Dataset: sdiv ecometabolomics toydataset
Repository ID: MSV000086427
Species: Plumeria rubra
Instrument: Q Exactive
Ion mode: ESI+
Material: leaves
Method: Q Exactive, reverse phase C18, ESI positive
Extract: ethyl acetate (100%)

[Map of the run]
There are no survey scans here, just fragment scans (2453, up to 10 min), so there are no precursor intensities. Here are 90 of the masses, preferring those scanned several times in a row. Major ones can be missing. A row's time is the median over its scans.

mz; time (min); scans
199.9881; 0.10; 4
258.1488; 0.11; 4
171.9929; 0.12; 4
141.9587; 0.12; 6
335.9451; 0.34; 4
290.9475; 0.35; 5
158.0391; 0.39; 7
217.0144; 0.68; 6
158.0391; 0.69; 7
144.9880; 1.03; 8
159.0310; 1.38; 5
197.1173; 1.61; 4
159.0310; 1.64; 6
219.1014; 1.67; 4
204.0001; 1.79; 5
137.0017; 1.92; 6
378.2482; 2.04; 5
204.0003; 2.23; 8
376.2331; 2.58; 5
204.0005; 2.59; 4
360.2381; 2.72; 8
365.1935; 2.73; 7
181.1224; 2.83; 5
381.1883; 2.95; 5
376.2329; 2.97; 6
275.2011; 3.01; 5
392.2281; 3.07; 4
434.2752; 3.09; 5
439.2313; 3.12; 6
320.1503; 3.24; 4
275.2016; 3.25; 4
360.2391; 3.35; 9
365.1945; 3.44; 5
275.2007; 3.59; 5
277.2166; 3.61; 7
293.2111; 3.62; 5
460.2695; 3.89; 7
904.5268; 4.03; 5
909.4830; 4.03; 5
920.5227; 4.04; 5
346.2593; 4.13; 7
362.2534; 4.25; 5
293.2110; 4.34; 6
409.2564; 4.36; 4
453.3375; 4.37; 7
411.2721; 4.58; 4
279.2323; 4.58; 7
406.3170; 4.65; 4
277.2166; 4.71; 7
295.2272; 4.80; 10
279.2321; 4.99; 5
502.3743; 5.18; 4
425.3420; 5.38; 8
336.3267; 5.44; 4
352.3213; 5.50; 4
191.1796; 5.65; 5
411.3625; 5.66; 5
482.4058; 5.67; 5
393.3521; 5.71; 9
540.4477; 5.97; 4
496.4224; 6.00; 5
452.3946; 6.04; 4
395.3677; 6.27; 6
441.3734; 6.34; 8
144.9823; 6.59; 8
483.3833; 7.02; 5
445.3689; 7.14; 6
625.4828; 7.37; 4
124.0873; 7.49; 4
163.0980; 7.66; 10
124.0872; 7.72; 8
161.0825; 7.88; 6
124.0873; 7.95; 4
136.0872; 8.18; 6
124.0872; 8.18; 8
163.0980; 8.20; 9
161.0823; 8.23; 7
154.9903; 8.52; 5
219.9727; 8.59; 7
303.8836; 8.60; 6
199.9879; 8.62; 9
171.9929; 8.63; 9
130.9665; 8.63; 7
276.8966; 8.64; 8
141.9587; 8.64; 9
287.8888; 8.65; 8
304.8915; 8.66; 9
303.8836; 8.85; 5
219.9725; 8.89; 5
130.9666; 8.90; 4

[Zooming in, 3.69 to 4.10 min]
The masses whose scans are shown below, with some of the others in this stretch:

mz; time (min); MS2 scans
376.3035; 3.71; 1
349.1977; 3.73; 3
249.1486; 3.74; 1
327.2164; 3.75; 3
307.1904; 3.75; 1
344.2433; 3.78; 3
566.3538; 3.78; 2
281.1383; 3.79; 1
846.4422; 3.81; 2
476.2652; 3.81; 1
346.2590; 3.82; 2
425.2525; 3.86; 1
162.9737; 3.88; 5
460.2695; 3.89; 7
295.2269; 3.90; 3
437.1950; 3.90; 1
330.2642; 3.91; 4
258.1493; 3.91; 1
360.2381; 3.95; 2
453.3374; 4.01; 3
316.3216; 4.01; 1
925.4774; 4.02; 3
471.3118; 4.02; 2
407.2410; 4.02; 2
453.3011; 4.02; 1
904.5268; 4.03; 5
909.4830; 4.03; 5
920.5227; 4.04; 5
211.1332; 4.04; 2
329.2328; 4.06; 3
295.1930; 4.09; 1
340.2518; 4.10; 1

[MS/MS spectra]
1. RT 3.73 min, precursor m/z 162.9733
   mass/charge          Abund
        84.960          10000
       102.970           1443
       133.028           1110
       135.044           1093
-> Probably not a sample metabolite as such: calcium adduct ion, CaC3H7O3S+.

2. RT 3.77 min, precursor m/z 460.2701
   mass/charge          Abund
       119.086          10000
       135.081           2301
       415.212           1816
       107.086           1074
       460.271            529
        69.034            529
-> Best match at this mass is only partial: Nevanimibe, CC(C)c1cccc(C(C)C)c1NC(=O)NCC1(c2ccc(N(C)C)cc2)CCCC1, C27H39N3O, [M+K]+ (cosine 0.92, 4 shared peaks). Ranked ion formulas (unconfirmed): C26H38NO6+ 0.57. Assuming C26H38NO6+: assigned product ions: 415.212 C24H31O6+, 135.081 C9H11O+, 119.086 C9H11+, 107.086 C8H11+, 69.034 C4H5O+. Precursor loses C2H7N to 415.212.

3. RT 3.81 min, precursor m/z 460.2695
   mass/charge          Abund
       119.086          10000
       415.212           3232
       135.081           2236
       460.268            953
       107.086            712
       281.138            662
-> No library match. Ranked ion formulas (unconfirmed): C26H38NO6+ 0.61. Assuming C26H38NO6+: fragment formulas: 415.212 C24H31O6+, 281.138 C15H21O5+, 135.081 C9H11O+, 119.086 C9H11+, 107.086 C8H11+. Precursor loses C2H7N to 415.212.

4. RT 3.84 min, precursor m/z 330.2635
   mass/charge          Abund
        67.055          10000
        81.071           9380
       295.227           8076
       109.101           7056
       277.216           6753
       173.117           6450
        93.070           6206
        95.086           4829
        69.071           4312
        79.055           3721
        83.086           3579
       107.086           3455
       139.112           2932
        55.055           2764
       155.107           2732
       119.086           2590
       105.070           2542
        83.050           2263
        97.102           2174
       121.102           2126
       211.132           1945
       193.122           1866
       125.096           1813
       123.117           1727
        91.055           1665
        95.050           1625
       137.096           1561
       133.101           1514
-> C18H36NO4+; most likely C18H32O4 as [M+NH4]+. No structure assigned.
Annotated peaks:
295.227: C18H31O3+ (loss of H2O + NH3)
277.216: C18H29O2+ (loss of 2 H2O + NH3)
173.117: C9H17O3+
155.107: C9H15O2+
139.112: C9H15O+
137.096: C9H13O+
133.101: C10H13+
125.096: C8H13O+
123.117: C9H15+
121.102: C9H13+
119.086: C9H11+
109.101: C8H13+
107.086: C8H11+
105.070: C8H9+
97.102: C7H13+
95.086: C7H11+
95.050: C6H7O+
93.070: C7H9+
91.055: C7H7+
83.086: C6H11+
83.050: C5H7O+
81.071: C6H9+
79.055: C6H7+
69.071: C5H9+
67.055: C5H7+
55.055: C4H7+

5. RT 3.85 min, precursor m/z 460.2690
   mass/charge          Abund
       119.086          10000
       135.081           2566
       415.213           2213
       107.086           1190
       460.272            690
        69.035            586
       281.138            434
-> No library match. Ranked ion formulas (unconfirmed): C26H38NO6+ 0.64. Assuming C26H38NO6+: peaks explained: 415.213 C24H31O6+, 281.138 C15H21O5+, 135.081 C9H11O+, 119.086 C9H11+, 107.086 C8H11+, 69.035 C4H5O+. Precursor loses C2H7N to 415.213.

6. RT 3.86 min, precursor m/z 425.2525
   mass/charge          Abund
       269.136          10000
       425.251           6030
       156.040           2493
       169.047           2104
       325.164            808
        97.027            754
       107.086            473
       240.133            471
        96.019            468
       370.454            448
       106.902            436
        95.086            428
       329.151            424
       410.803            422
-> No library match. Ranked ion formulas (unconfirmed): C21H38NaO7+ 0.11.

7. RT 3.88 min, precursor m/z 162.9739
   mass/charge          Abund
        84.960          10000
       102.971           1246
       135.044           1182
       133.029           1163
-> Probably not a sample metabolite as such: calcium adduct ion, CaC3H7O3S+.

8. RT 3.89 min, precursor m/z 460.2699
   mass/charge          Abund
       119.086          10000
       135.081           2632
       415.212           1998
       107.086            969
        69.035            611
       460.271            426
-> Best ion formula, uncertain: C26H38NO6+. A better scan would help confirm this.
Annotated peaks:
460.271: precursor
415.212: C24H31O6+ (loss of C2H7N)
135.081: C9H11O+
119.086: C9H11+
107.086: C8H11+
69.035: C4H5O+

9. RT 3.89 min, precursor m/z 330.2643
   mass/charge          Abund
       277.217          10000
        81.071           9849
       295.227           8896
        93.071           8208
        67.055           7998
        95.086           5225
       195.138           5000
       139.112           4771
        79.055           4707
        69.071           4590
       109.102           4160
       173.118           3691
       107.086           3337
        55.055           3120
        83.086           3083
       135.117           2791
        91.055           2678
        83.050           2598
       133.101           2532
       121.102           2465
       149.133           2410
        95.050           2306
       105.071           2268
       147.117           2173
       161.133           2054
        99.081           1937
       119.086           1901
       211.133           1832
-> C18H36NO4+; most likely C18H32O4 as [M+NH4]+. No structure assigned.
Annotated peaks:
295.227: C18H31O3+ (loss of H2O + NH3)
277.217: C18H29O2+ (loss of 2 H2O + NH3)
173.118: C9H17O3+
161.133: C12H17+
149.133: C11H17+
147.117: C11H15+
139.112: C9H15O+
135.117: C10H15+
133.101: C10H13+
121.102: C9H13+
119.086: C9H11+
109.102: C8H13+
107.086: C8H11+
105.071: C8H9+
99.081: C6H11O+
95.086: C7H11+
95.050: C6H7O+
93.071: C7H9+
91.055: C7H7+
83.086: C6H11+
83.050: C5H7O+
81.071: C6H9+
79.055: C6H7+
69.071: C5H9+
67.055: C5H7+
55.055: C4H7+

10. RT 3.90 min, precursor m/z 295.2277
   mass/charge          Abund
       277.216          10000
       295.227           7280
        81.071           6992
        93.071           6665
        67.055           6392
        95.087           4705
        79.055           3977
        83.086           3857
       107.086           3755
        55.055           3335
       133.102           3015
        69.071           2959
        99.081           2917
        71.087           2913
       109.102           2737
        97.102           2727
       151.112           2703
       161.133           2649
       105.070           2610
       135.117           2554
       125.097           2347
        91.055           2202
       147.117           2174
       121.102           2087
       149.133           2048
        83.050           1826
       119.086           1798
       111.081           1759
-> Elutes with scan 4, and the two masses fit one molecule, C18H32O4, as [M+NH4]+ there and [M+H-H2O]+ here. That would make the ion C18H31O3+.
Annotated peaks:
295.227: precursor
277.216: C18H29O2+ (loss of H2O)
161.133: C12H17+
151.112: C10H15O+
149.133: C11H17+
147.117: C11H15+
135.117: C10H15+
133.102: C10H13+
125.097: C8H13O+
121.102: C9H13+
119.086: C9H11+
111.081: C7H11O+
109.102: C8H13+
107.086: C8H11+
105.070: C8H9+
99.081: C6H11O+
97.102: C7H13+
95.087: C7H11+
93.071: C7H9+
91.055: C7H7+
83.086: C6H11+
83.050: C5H7O+
81.071: C6H9+
79.055: C6H7+
71.087: C5H11+
67.055: C5H7+

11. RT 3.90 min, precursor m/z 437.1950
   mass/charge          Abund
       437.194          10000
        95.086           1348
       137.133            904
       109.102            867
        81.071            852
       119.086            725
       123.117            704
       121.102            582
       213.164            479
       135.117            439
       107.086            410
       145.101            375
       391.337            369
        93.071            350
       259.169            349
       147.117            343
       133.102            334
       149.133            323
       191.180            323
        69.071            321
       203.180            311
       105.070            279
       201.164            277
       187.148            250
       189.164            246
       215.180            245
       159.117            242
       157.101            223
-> Best ion formula, uncertain: C26H29O6+. A better scan would help confirm this.
Annotated peaks:
437.194: precursor
259.169: C17H23O2+
215.180: C16H23+
213.164: C16H21+
203.180: C15H23+
201.164: C15H21+
191.180: C14H23+
189.164: C14H21+
187.148: C14H19+
159.117: C12H15+
157.101: C12H13+
149.133: C11H17+
147.117: C11H15+
145.101: C11H13+
137.133: C10H17+
135.117: C10H15+
133.102: C10H13+
123.117: C9H15+
121.102: C9H13+
119.086: C9H11+
109.102: C8H13+
107.086: C8H11+
105.070: C8H9+
95.086: C7H11+
93.071: C7H9+
81.071: C6H9+
69.071: C5H9+

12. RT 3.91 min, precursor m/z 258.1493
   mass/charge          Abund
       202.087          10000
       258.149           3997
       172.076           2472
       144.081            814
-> C16H20NO2+; most likely C16H19NO2 as [M+H]+. No structure assigned. Class: Quinolines and derivatives.
Annotated peaks:
258.149: precursor
202.087: C12H12NO2+ (loss of C4H8)
172.076: C11H10NO+ (loss of C5H10O)
144.081: C10H10N+

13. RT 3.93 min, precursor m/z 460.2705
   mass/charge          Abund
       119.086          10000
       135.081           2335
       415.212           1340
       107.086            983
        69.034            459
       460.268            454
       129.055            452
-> Best ion formula, uncertain: C26H38NO6+. A better scan would help confirm this.
Annotated peaks:
460.268: precursor
415.212: C24H31O6+ (loss of C2H7N)
135.081: C9H11O+
129.055: C6H9O3+
119.086: C9H11+
107.086: C8H11+
69.034: C4H5O+

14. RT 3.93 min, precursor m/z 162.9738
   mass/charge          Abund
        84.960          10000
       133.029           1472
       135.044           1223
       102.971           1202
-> Probably not a sample metabolite as such: calcium adduct ion, CaC3H7O3S+.

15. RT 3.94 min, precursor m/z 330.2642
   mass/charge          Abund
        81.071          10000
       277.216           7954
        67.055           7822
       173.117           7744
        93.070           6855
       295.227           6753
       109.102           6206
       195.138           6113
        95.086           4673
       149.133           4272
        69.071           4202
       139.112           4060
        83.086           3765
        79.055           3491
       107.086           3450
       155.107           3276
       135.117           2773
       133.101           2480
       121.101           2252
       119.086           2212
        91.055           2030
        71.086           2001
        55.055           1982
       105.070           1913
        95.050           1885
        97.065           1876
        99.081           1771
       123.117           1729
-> C18H36NO4+; most likely C18H32O4 as [M+NH4]+. No structure assigned.
Annotated peaks:
295.227: C18H31O3+ (loss of H2O + NH3)
277.216: C18H29O2+ (loss of 2 H2O + NH3)
173.117: C9H17O3+
155.107: C9H15O2+
149.133: C11H17+
139.112: C9H15O+
135.117: C10H15+
133.101: C10H13+
123.117: C9H15+
121.101: C9H13+
119.086: C9H11+
109.102: C8H13+
107.086: C8H11+
105.070: C8H9+
99.081: C6H11O+
97.065: C6H9O+
95.086: C7H11+
95.050: C6H7O+
93.070: C7H9+
91.055: C7H7+
83.086: C6H11+
81.071: C6H9+
79.055: C6H7+
71.086: C5H11+
69.071: C5H9+
67.055: C5H7+
55.055: C4H7+

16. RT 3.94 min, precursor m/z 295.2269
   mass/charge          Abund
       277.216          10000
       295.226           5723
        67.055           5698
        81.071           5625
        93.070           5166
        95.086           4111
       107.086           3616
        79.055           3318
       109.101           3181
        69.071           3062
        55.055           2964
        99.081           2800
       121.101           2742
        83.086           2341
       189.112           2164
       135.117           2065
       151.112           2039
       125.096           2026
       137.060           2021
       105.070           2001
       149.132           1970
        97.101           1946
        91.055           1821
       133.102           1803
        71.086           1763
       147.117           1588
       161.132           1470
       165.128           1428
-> Comes out with scan 4, and together they fit one molecule, C18H32O4, as [M+NH4]+ there and [M+H-H2O]+ here. So this ion is probably C18H31O3+.
Annotated peaks:
295.226: precursor
277.216: C18H29O2+ (loss of H2O)
165.128: C11H17O+
161.132: C12H17+
151.112: C10H15O+
149.132: C11H17+
147.117: C11H15+
137.060: C8H9O2+
135.117: C10H15+
133.102: C10H13+
125.096: C8H13O+
121.101: C9H13+
109.101: C8H13+
107.086: C8H11+
105.070: C8H9+
99.081: C6H11O+
97.101: C7H13+
95.086: C7H11+
93.070: C7H9+
91.055: C7H7+
83.086: C6H11+
81.071: C6H9+
79.055: C6H7+
71.086: C5H11+
69.071: C5H9+
67.055: C5H7+
55.055: C4H7+

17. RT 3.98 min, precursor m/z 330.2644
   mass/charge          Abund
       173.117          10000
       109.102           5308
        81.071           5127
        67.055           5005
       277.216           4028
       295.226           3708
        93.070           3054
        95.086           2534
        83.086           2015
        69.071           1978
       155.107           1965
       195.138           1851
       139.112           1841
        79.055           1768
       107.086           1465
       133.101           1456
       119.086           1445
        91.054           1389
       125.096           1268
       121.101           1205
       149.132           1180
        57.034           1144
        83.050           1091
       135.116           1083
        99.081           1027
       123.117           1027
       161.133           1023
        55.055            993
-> C18H36NO4+; most likely C18H32O4 as [M+NH4]+. No structure assigned.
Annotated peaks:
295.226: C18H31O3+ (loss of H2O + NH3)
277.216: C18H29O2+ (loss of 2 H2O + NH3)
173.117: C9H17O3+
161.133: C12H17+
155.107: C9H15O2+
149.132: C11H17+
139.112: C9H15O+
135.116: C10H15+
133.101: C10H13+
125.096: C8H13O+
123.117: C9H15+
121.101: C9H13+
119.086: C9H11+
109.102: C8H13+
107.086: C8H11+
99.081: C6H11O+
95.086: C7H11+
93.070: C7H9+
91.054: C7H7+
83.086: C6H11+
83.050: C5H7O+
81.071: C6H9+
79.055: C6H7+
69.071: C5H9+
67.055: C5H7+
57.034: C3H5O+
55.055: C4H7+

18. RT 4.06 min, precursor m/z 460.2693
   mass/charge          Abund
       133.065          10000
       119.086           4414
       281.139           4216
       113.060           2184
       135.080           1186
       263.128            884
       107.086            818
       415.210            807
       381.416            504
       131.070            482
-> Best ion formula, uncertain: C26H38NO6+.
Annotated peaks:
415.210: C24H31O6+ (loss of C2H7N)
281.139: C15H21O5+
263.128: C15H19O4+
135.080: C9H11O+
133.065: C9H9O+
131.070: C6H11O3+
119.086: C9H11+
113.060: C6H9O2+
107.086: C8H11+

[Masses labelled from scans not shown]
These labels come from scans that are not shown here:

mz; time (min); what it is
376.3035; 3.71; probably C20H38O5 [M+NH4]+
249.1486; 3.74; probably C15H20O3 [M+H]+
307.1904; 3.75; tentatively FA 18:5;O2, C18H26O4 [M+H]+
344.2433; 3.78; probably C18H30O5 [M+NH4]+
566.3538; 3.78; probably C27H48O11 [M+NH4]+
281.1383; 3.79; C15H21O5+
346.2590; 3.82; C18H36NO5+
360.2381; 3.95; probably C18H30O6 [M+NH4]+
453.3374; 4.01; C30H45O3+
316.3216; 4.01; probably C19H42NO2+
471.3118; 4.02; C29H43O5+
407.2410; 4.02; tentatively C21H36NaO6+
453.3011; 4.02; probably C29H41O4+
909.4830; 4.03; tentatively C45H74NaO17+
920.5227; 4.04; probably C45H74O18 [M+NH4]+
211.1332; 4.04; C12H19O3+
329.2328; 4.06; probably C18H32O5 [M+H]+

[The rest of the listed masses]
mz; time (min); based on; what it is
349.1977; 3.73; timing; probably [M+Na]+ of the molecule that gives 344.2433 (C18H30O5)
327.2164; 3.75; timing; probably [M+H]+ of the molecule that gives 344.2433 (C18H30O5)
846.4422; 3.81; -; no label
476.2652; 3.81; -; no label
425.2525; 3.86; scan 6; no label
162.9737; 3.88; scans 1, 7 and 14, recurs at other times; probably a calcium adduct ion (perhaps background, or a peak's tail)
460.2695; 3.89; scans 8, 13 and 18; tentatively C26H38NO6+
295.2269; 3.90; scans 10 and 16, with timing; probably [M+H-H2O]+ of the molecule that gives 330.2642 (C18H32O4)
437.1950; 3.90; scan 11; tentatively C26H29O6+
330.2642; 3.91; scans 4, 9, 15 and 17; probably C18H32O4 [M+NH4]+
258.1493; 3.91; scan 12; probably C16H19NO2 [M+H]+
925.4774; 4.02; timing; probably [M+Na]+ of the molecule that gives 920.5227 (C45H74O18)
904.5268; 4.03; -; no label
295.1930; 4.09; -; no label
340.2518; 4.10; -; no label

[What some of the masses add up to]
- At 3.78 min, 3 masses probably come from one molecule, C18H30O5: 344.2433 [M+NH4]+, 327.2164 [M+H]+ and 349.1977 [M+Na]+.
- At 3.91 min, 2 masses probably come from one molecule, C18H32O4: 330.2642 [M+NH4]+ and 295.2269 [M+H-H2O]+.
- At 4.04 min, 2 masses probably come from one molecule, C45H74O18: 920.5227 [M+NH4]+ and 925.4774 [M+Na]+.